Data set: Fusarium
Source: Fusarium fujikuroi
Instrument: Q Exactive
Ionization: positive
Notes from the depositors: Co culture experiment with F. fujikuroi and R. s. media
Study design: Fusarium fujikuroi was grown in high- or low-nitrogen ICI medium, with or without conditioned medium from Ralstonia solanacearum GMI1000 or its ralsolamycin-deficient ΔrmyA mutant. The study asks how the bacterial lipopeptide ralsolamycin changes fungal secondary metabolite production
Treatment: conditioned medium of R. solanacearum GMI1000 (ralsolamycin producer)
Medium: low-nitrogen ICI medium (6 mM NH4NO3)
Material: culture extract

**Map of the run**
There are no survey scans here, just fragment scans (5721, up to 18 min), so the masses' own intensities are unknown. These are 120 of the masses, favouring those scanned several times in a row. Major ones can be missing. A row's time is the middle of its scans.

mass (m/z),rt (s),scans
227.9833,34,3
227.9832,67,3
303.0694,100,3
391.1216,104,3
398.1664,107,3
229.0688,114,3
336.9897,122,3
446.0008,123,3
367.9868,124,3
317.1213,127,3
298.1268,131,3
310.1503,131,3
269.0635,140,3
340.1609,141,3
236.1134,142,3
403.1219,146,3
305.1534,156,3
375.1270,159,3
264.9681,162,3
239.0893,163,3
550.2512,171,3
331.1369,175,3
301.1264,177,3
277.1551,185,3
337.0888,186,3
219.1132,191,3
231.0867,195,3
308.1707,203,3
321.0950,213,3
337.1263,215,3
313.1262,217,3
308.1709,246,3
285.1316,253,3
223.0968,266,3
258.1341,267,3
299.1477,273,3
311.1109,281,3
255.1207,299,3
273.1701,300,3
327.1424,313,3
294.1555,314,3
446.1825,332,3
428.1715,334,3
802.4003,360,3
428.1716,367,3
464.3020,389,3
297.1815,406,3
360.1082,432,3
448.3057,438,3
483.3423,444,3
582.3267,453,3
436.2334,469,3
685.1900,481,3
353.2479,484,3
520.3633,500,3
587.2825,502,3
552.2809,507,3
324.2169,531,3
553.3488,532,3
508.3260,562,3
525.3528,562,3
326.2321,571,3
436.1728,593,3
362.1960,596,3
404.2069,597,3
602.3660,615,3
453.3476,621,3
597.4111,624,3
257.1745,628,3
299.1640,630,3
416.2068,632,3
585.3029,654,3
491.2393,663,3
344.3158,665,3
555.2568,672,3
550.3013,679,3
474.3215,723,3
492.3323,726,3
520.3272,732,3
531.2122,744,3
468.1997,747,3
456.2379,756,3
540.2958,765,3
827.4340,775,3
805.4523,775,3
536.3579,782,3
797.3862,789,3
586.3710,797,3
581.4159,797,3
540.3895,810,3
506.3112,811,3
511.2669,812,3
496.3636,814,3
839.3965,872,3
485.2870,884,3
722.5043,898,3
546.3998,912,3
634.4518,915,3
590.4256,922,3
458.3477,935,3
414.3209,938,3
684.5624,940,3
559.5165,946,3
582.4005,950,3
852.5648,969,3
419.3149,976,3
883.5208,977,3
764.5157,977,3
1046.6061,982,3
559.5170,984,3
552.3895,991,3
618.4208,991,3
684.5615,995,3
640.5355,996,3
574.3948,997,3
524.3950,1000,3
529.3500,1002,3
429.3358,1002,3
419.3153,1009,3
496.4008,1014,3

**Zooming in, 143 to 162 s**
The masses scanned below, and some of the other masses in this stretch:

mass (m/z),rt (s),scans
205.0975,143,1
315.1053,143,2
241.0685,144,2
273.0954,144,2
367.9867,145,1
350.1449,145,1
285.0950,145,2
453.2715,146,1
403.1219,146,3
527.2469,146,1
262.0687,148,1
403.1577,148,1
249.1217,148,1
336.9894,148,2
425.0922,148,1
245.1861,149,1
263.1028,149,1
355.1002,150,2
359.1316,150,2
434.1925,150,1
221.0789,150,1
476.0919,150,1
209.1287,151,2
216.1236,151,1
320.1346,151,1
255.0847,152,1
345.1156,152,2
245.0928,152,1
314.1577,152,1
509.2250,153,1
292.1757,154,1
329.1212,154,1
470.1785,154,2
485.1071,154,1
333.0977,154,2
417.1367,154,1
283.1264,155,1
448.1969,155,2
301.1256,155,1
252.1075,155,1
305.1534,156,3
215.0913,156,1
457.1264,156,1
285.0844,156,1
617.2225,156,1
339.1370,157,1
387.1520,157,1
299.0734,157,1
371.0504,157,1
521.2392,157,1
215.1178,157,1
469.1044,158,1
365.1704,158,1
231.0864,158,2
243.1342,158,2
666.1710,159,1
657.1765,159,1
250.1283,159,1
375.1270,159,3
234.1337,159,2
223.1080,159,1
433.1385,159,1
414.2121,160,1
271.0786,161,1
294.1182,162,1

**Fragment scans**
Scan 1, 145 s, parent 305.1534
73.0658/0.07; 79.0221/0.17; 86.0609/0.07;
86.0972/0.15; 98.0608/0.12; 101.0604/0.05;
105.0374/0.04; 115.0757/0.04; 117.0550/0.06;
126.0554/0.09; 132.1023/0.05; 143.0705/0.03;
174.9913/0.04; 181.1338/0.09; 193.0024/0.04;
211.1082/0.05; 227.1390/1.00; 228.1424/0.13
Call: By mass alone: 132.1023 C6H14NO2+, 126.0554 C6H8NO2+, 117.0550 C5H9O3+, 101.0604 C5H9O2+, 98.0608 C5H8NO+, 86.0972 C5H12N+, 86.0609 C4H8NO+, 73.0658 C4H9O+. Possible markers: 86.0972 (leucine or isoleucine immonium). Formula candidates: C13H25N2O4S+, score 0.20. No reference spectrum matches.

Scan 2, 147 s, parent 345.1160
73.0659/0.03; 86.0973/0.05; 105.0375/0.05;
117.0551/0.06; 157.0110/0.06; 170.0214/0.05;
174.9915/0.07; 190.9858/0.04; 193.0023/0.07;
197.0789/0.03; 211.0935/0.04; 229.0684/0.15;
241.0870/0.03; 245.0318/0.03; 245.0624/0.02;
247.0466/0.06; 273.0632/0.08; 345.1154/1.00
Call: By mass alone: 117.0551 C5H9O3+, 86.0973 C5H12N+. Possible markers: 86.0973 (leucine or isoleucine immonium). Formula: undetermined. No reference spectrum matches.

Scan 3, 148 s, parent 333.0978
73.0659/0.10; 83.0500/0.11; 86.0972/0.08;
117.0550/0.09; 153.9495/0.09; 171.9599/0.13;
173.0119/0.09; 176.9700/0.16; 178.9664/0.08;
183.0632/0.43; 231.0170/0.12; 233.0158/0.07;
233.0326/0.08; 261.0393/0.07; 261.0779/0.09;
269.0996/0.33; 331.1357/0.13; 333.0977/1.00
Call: By mass alone: 117.0550 C5H9O3+, 86.0972 C5H12N+, 83.0500 C5H7O+. Possible markers: 86.0972 (leucine or isoleucine immonium). Formula: undetermined. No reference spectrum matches.

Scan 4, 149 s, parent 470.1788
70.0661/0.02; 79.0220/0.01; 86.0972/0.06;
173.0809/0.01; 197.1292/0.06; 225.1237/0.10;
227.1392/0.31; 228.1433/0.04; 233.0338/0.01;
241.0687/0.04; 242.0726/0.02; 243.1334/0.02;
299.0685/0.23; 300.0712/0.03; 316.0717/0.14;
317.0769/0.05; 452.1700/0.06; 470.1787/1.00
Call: Composition C23H29NNaO8+; not identified further. Another ion of the same compound would help confirm this.

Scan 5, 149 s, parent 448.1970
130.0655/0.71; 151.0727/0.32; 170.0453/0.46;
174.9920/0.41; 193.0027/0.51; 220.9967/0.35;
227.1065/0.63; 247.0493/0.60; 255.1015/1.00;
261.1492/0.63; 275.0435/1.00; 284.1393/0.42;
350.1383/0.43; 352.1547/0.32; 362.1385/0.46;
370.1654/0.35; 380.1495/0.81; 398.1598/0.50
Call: Likely formula C23H29NO8 ([M+H]+, ion C23H30NO8+). (p = 0.95). Likely class: Prenol lipids.
Annotated peaks:
- 130.0655 C9H8N+
- 170.0453 C7H8NO4+
- 227.1065 C15H15O2+
- 247.0493 C12H9NO5+•
- 255.1015 C16H15O3+
- 261.1492 C16H21O3+
- 275.0435 C13H9NO6+•
- 350.1383 C21H20NO4+
- 352.1547 C21H22NO4+
- 362.1385 C22H20NO4+
- 370.1654 C21H24NO5+ (C2H6O3 lost)
- 380.1495 C22H22NO5+
- 398.1598 C22H24NO6+

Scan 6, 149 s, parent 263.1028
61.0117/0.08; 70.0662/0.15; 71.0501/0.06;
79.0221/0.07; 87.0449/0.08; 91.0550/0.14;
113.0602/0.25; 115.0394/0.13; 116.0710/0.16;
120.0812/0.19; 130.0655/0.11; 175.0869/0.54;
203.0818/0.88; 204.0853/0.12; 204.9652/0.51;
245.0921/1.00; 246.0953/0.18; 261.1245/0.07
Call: [M+H]+ of C13H14N2O4; a weak lead is O=C(O)CC1NC(=O)C(Cc2ccccc2)NC1=O or something close to it. (p = 0.51). Likely class: Carboxylic acids and derivatives.
Candidates for C13H14N2O4 [M+H]+, with the chance of each:
- O=C(O)CC1NC(=O)C(Cc2ccccc2)NC1=O 42%
- none of these 58%
Annotated peaks:
- 70.0662 C4H8N+
- 71.0501 C4H7O+
- 87.0449 C4H7O2+
- 91.0550 C7H7+
- 113.0602 C6H9O2+
- 115.0394 C5H7O3+
- 116.0710 C5H10NO2+
- 120.0812 C8H10N+
- 130.0655 C9H8N+
- 175.0869 C10H11N2O+ (C3H4O3 lost)
- 203.0818 C11H11N2O2+ (C2H4O2 lost)
- 245.0921 C13H13N2O3+ (H2O lost)

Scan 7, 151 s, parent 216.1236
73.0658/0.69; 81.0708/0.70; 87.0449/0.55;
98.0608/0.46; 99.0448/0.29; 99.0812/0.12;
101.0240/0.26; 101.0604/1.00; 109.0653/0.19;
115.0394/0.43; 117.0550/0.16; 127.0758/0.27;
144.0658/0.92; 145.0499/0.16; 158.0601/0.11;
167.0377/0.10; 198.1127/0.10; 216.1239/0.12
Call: Ion formula probably C10H18NO4+. The call may need more than this one scan. (p = 0.56).
Annotated peaks:
- 73.0658 C4H9O+
- 81.0708 C6H9+
- 87.0449 C4H7O2+
- 99.0448 C5H7O2+
- 99.0812 C6H11O+
- 101.0240 C4H5O3+
- 101.0604 C5H9O2+
- 109.0653 C7H9O+
- 115.0394 C5H7O3+
- 117.0550 C5H9O3+ (C5H9NO lost)
- 127.0758 C7H11O2+ (C3H7NO2 lost)
- 145.0499 C6H9O4+ (C4H9N lost)
- 198.1127 C10H16NO3+ (H2O lost)
- 216.1239 C10H18NO4+ precursor

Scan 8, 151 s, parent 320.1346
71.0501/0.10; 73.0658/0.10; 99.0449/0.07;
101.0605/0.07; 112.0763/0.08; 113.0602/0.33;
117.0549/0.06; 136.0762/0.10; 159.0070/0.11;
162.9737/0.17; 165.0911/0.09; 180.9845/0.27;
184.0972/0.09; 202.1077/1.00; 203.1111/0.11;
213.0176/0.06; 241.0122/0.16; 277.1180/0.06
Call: Ion formula probably C13H22NO8+. (p = 0.63).
Annotated peaks:
- 71.0501 C4H7O+
- 73.0658 C4H9O+
- 99.0449 C5H7O2+
- 101.0605 C5H9O2+
- 112.0763 C6H10NO+
- 113.0602 C6H9O2+
- 117.0549 C5H9O3+
- 136.0762 C8H10NO+
- 165.0911 C10H13O2+
- 184.0972 C9H14NO3+
- 202.1077 C9H16NO4+

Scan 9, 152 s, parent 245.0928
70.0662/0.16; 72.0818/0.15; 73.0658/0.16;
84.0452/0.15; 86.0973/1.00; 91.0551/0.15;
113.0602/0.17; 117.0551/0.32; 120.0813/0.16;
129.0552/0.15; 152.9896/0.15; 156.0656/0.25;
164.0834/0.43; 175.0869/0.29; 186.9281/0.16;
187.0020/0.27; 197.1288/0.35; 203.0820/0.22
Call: Comes out with scan 6, and together they fit one molecule, C13H14N2O4, as [M+H]+ there and [M+H-H2O]+ here. Going by this scan only: Neutral losses: C2H2O to 203.0820. By mass alone: 129.0552 C6H9O3+, 120.0813 C8H10N+, 117.0551 C5H9O3+, 113.0602 C6H9O2+, 91.0551 C7H7+, 84.0452 C4H6NO+, 73.0658 C4H9O+. Possible markers: 120.0813 (phenylalanine immonium), 91.0551 (benzyl or tropylium), 84.0452 (glutamate or glutamine fragment). Formula: undetermined. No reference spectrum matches.

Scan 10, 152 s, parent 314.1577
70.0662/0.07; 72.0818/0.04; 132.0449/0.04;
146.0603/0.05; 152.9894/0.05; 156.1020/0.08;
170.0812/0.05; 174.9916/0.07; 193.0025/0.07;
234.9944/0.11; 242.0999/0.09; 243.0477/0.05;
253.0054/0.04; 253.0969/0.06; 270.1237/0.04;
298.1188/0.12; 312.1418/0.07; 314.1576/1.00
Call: By mass alone: 72.0818 C4H10N+. Formula: undetermined. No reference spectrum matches.

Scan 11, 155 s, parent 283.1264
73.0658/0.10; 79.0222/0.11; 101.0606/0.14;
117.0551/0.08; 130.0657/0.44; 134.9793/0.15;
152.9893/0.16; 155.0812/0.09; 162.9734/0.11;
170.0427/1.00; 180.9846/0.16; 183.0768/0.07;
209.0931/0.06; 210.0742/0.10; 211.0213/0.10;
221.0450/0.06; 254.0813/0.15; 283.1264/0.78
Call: Ion formula probably C11H20N2NaO5+. (p = 0.60). Likely class: Carboxylic acids and derivatives.
Candidates for C11H20N2O5 [M+Na]+, with the chance of each:
- Isoleucylglutamate, CCC(C)C(N)C(=O)NC(CCC(=O)O)C(=O)O 4%
- Glu-Leu, CC(C)CC(NC(=O)C(N)CCC(=O)O)C(=O)O 3%
- Leu-Glu, CC(C)CC(N)C(=O)NC(CCC(=O)O)C(=O)O 3%
- none of these 90%
Annotated peaks:
- 73.0658 C4H9O+
- 101.0606 C5H9O2+
- 117.0551 C5H9O3+
- 130.0657 C9H8N+
- 155.0812 C7H11N2O2+
- 170.0427 C5H9NNaO4+
- 183.0768 C8H11N2O3+
- 209.0931 C10H13N2O3+
- 210.0742 C8H13NNaO4+ (C3H7NO lost)
- 283.1264 C11H20N2NaO5+ precursor

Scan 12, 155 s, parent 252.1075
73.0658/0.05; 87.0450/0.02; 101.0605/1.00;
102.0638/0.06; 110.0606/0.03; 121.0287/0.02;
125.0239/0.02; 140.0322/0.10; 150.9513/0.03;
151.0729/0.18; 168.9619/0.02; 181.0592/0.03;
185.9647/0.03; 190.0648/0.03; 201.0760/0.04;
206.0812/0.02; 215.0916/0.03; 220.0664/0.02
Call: Likely formula C9H14O7 ([M+NH4]+, ion C9H18NO7+). (p = 0.79).
Annotated peaks:
- 73.0658 C4H9O+
- 101.0605 C5H9O2+

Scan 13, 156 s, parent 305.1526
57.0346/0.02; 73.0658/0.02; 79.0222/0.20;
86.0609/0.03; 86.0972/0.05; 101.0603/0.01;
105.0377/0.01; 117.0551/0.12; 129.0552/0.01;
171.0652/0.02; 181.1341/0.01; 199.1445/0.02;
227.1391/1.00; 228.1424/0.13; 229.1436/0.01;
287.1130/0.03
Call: Formula candidates: C13H25N2O4S+, score 0.76. If right, neutral C13H24N2O4S, [M+H]+. Assuming C13H25N2O4S+: fragment formulas: 227.1391 C11H19N2O3+, 117.0551 C5H9O3+, 86.0972 C5H12N+, 79.0222 C2H7OS+. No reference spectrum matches.

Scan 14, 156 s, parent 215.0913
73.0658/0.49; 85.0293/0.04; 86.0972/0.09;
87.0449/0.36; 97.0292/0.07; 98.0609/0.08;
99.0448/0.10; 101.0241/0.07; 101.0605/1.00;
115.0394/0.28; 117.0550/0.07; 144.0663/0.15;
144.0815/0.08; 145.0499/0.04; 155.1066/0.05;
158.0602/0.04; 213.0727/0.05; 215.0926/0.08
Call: Composition C10H15O5+; not identified further. Another ion of the same compound would help confirm this. (p = 0.91).
Annotated peaks:
- 73.0658 C4H9O+
- 85.0293 C4H5O2+
- 87.0449 C4H7O2+
- 97.0292 C5H5O2+
- 99.0448 C5H7O2+
- 101.0241 C4H5O3+
- 101.0605 C5H9O2+
- 115.0394 C5H7O3+
- 117.0550 C5H9O3+ (C5H6O2 lost)
- 145.0499 C6H9O4+ (C4H6O lost)
- 215.0926 C10H15O5+ precursor

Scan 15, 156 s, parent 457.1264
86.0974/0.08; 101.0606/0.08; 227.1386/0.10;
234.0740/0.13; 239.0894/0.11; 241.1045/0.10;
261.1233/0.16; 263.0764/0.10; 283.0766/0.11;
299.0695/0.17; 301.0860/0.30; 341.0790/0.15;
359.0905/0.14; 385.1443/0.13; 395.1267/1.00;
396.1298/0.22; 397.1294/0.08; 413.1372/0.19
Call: Neutral losses: CO2 to 413.1372. By mass alone: 101.0606 C5H9O2+, 86.0974 C5H12N+. Formula candidates: C19H25N2O9S+, score 0.08. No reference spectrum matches.

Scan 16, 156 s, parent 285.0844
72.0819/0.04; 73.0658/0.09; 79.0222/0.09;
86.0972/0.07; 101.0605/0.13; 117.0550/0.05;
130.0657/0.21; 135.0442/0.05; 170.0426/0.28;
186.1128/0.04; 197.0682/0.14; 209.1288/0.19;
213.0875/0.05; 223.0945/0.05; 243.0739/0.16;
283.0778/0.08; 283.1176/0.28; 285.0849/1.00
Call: Likely formula C13H14N2O4 ([M+Na]+, ion C13H14N2NaO4+). (p = 0.78).
Annotated peaks:
- 72.0819 C4H10N+
- 73.0658 C4H9O+
- 101.0605 C5H9O2+
- 117.0550 C5H9O3+
- 130.0657 C9H8N+
- 135.0442 C8H7O2+
- 170.0426 C5H9NNaO4+
- 197.0682 C10H10N2NaO+ (C3H4O3 lost)
- 213.0875 C9H13N2O4+ (C4HNa lost)
- 243.0739 C11H12N2NaO3+ (C2H2O lost)

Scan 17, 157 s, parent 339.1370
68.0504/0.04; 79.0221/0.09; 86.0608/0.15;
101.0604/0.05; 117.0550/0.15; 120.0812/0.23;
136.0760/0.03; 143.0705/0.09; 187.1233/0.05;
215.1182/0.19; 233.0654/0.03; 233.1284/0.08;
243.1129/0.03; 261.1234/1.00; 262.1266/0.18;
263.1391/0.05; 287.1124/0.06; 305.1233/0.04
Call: By mass alone: 120.0812 C8H10N+, 117.0550 C5H9O3+, 101.0604 C5H9O2+, 86.0608 C4H8NO+. Possible markers: 120.0812 (phenylalanine immonium). Formula candidates: C16H23N2O4S+, score 0.47. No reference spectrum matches.

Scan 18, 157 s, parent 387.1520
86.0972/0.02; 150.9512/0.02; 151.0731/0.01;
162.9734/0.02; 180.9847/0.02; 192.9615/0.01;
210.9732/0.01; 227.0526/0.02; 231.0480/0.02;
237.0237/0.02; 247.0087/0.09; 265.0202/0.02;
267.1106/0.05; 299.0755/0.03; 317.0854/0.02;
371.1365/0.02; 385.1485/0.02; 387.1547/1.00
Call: Composition C18H24N2NaO6+; not identified further. Another ion of the same compound would help confirm this.

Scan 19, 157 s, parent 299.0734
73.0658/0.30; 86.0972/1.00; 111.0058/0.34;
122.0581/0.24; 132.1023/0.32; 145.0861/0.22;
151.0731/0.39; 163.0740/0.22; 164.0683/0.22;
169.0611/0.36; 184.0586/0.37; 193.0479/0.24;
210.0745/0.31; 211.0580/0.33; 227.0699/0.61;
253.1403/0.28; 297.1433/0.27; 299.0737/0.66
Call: By mass alone: 86.0972 C5H12N+, 73.0658 C4H9O+. Possible markers: 86.0972 (leucine or isoleucine immonium). Formula: undetermined. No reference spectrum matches.

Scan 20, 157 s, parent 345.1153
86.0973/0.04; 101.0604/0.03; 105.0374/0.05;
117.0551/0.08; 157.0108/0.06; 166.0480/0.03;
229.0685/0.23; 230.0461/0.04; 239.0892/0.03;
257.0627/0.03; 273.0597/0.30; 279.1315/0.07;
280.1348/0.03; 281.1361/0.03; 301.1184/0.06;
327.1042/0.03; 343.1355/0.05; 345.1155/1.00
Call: By mass alone: 117.0551 C5H9O3+, 101.0604 C5H9O2+, 86.0973 C5H12N+. Formula: undetermined. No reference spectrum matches.

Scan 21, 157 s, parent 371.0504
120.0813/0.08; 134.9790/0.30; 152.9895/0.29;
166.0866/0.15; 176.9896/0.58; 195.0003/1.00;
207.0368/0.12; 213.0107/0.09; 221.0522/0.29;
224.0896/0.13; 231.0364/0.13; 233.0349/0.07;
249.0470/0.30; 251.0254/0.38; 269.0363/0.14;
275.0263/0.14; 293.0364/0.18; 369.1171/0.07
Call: By mass alone: 120.0813 C8H10N+. Formula: undetermined. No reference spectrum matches.

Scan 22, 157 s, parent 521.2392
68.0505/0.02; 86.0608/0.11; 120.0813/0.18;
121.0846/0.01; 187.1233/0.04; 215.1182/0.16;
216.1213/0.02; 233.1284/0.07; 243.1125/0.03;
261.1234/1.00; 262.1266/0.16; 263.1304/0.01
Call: Composition C28H33N4O6+; not identified further. (p = 1.00). Likely class: Carboxylic acids and derivatives.
Annotated peaks:
- 86.0608 C4H8NO+
- 120.0813 C8H10N+
- 215.1182 C13H15N2O+
- 233.1284 C13H17N2O2+
- 261.1234 C14H17N2O3+

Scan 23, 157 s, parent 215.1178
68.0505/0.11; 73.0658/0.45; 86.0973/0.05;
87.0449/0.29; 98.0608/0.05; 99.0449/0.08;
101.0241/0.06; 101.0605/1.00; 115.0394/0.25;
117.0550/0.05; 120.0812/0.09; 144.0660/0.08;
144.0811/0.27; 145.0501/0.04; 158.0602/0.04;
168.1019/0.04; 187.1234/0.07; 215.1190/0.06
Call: Composition C13H15N2O+; not identified further. Another ion of the same compound would help confirm this. Some main peaks are unassigned, so the spectrum may be mixed.

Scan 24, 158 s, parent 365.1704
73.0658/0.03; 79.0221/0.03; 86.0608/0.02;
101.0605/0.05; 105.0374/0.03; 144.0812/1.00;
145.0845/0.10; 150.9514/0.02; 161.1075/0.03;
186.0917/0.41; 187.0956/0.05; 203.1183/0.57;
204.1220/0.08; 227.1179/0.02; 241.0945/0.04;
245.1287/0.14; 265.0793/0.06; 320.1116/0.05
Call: [M+H]+ of C18H24N2O6; a weak lead is CC(=O)NCCc1cn(C2OC(CO)C(O)C(O)C2O)c2ccccc12 or something close to it. (p = 0.50).
Candidates for C18H24N2O6 [M+H]+, with the chance of each:
- CC(=O)NCCc1cn(C2OC(CO)C(O)C(O)C2O)c2ccccc12 29%
- none of these 71%
Annotated peaks:
- 101.0605 C5H9O2+
- 144.0812 C10H10N+
- 186.0917 C12H12NO+
- 203.1183 C12H15N2O+
- 245.1287 C14H17N2O2+

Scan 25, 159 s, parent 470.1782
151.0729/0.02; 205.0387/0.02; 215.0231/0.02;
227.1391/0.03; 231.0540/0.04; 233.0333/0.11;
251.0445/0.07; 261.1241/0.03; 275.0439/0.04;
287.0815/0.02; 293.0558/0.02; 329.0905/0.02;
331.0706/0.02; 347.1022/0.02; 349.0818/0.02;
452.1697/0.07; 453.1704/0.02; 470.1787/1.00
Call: Likely formula C23H29NO8 ([M+Na]+, ion C23H29NNaO8+). Another ion of the same compound would help confirm this. (p = 0.92).
Annotated peaks:
- 151.0729 C7H12NaO2+
- 231.0540 C12H9NO4+•
- 233.0333 C11H7NO5+•
- 275.0439 C13H9NO6+•
- 329.0905 C17H15NO6+•
- 331.0706 C16H13NO7+•
- 347.1022 C17H17NO7+•
- 349.0818 C16H15NO8+•
- 452.1697 C23H27NNaO7+ (H2O lost)
- 470.1787 C23H29NNaO8+ precursor

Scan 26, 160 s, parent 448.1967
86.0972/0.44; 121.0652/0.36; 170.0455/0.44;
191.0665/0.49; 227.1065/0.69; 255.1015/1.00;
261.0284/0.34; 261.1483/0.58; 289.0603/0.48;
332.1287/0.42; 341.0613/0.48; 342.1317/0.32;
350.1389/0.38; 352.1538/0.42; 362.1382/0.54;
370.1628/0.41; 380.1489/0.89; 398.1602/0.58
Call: Likely formula C23H29NO8 ([M+H]+, ion C23H30NO8+). (p = 0.91).
Annotated peaks:
- 86.0972 C5H12N+
- 121.0652 C8H9O+
- 170.0455 C7H8NO4+
- 227.1065 C15H15O2+
- 255.1015 C16H15O3+
- 261.0284 C12H7NO6+•
- 261.1483 C16H21O3+
- 289.0603 C14H11NO6+•
- 332.1287 C21H18NO3+
- 342.1317 C16H22O8+•
- 350.1389 C21H20NO4+
- 352.1538 C21H22NO4+
- 362.1382 C22H20NO4+
- 370.1628 C18H26O8+•
- 380.1489 C22H22NO5+
- 398.1602 C22H24NO6+

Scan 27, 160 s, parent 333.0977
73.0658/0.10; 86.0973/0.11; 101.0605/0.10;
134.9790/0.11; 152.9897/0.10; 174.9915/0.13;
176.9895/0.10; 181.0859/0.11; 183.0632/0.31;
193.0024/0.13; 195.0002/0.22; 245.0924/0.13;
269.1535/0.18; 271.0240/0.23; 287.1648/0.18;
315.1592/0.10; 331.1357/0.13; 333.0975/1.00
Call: By mass alone: 101.0605 C5H9O2+, 86.0973 C5H12N+, 73.0658 C4H9O+. Possible markers: 86.0973 (leucine or isoleucine immonium). Formula: undetermined. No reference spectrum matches.

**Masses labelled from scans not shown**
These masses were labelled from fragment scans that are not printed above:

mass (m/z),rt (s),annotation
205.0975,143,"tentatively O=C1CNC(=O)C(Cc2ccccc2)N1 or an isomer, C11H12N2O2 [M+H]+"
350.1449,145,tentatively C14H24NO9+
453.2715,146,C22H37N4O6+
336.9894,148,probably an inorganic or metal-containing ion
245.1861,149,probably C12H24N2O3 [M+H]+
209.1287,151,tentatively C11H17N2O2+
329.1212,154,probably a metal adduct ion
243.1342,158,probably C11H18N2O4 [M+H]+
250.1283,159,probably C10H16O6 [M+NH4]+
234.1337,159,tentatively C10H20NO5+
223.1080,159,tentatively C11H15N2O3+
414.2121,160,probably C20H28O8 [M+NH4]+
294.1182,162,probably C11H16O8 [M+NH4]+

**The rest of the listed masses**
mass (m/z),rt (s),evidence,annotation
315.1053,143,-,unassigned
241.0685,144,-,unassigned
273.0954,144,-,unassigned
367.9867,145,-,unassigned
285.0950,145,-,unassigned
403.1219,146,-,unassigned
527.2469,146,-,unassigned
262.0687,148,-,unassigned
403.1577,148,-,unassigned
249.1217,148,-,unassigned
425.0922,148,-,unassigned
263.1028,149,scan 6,"tentatively O=C(O)CC1NC(=O)C(Cc2ccccc2)NC1=O or an isomer, C13H14N2O4 [M+H]+"
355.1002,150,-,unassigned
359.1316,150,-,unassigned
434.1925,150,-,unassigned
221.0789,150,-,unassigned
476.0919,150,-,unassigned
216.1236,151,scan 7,tentatively C10H18NO4+
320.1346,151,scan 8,tentatively C13H22NO8+
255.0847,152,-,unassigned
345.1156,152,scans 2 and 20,unassigned
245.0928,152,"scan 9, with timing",probably [M+H-H2O]+ of the molecule that gives 263.1028 (tentatively O=C(O)CC1NC(=O)C(Cc2ccccc2)NC1=O or an isomer)
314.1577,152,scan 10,unassigned
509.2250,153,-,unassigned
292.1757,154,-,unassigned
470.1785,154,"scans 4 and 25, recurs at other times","probably C23H29NO8 [M+Na]+ (perhaps background, or a peak's tail)"
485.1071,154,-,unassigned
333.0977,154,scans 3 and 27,unassigned
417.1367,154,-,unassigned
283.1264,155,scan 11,tentatively C11H20N2NaO5+
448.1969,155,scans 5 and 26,probably C23H29NO8 [M+H]+
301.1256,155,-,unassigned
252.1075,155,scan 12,probably C9H14O7 [M+NH4]+
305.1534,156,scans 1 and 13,unassigned
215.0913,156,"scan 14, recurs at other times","probably C10H15O5+ (perhaps background, or a peak's tail)"
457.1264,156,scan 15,unassigned
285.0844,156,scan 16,probably C13H14N2O4 [M+Na]+
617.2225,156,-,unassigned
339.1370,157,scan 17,unassigned
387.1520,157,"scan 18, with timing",probably [M+Na]+ of the molecule that gives 365.1704 (tentatively CC(=O)NCCc1cn(C2OC(CO)C(O)C(O)C2O)c2ccccc12 or an isomer)
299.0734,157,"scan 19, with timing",probably [M+Na]+ of the molecule that gives 294.1182 (C11H16O8)
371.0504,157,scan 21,unassigned
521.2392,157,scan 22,C28H33N4O6+
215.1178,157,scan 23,probably C13H15N2O+ (the spectrum may be mixed)
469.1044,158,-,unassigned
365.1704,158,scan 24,"tentatively CC(=O)NCCc1cn(C2OC(CO)C(O)C(O)C2O)c2ccccc12 or an isomer, C18H24N2O6 [M+H]+"
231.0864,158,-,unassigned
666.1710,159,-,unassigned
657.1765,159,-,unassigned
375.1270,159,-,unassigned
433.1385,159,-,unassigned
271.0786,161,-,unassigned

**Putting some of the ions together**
- At 149 s, 2 masses probably come from one molecule, tentatively O=C(O)CC1NC(=O)C(Cc2ccccc2)NC1=O or an isomer (C13H14N2O4): 263.1028 [M+H]+ and 245.0928 [M+H-H2O]+.
- At 158 s, 2 masses probably come from one molecule, tentatively CC(=O)NCCc1cn(C2OC(CO)C(O)C(O)C2O)c2ccccc12 or an isomer (C18H24N2O6): 365.1704 [M+H]+ and 387.1520 [M+Na]+.
- At 162 s, 2 masses probably come from one molecule, C11H16O8: 294.1182 [M+NH4]+ and 299.0734 [M+Na]+.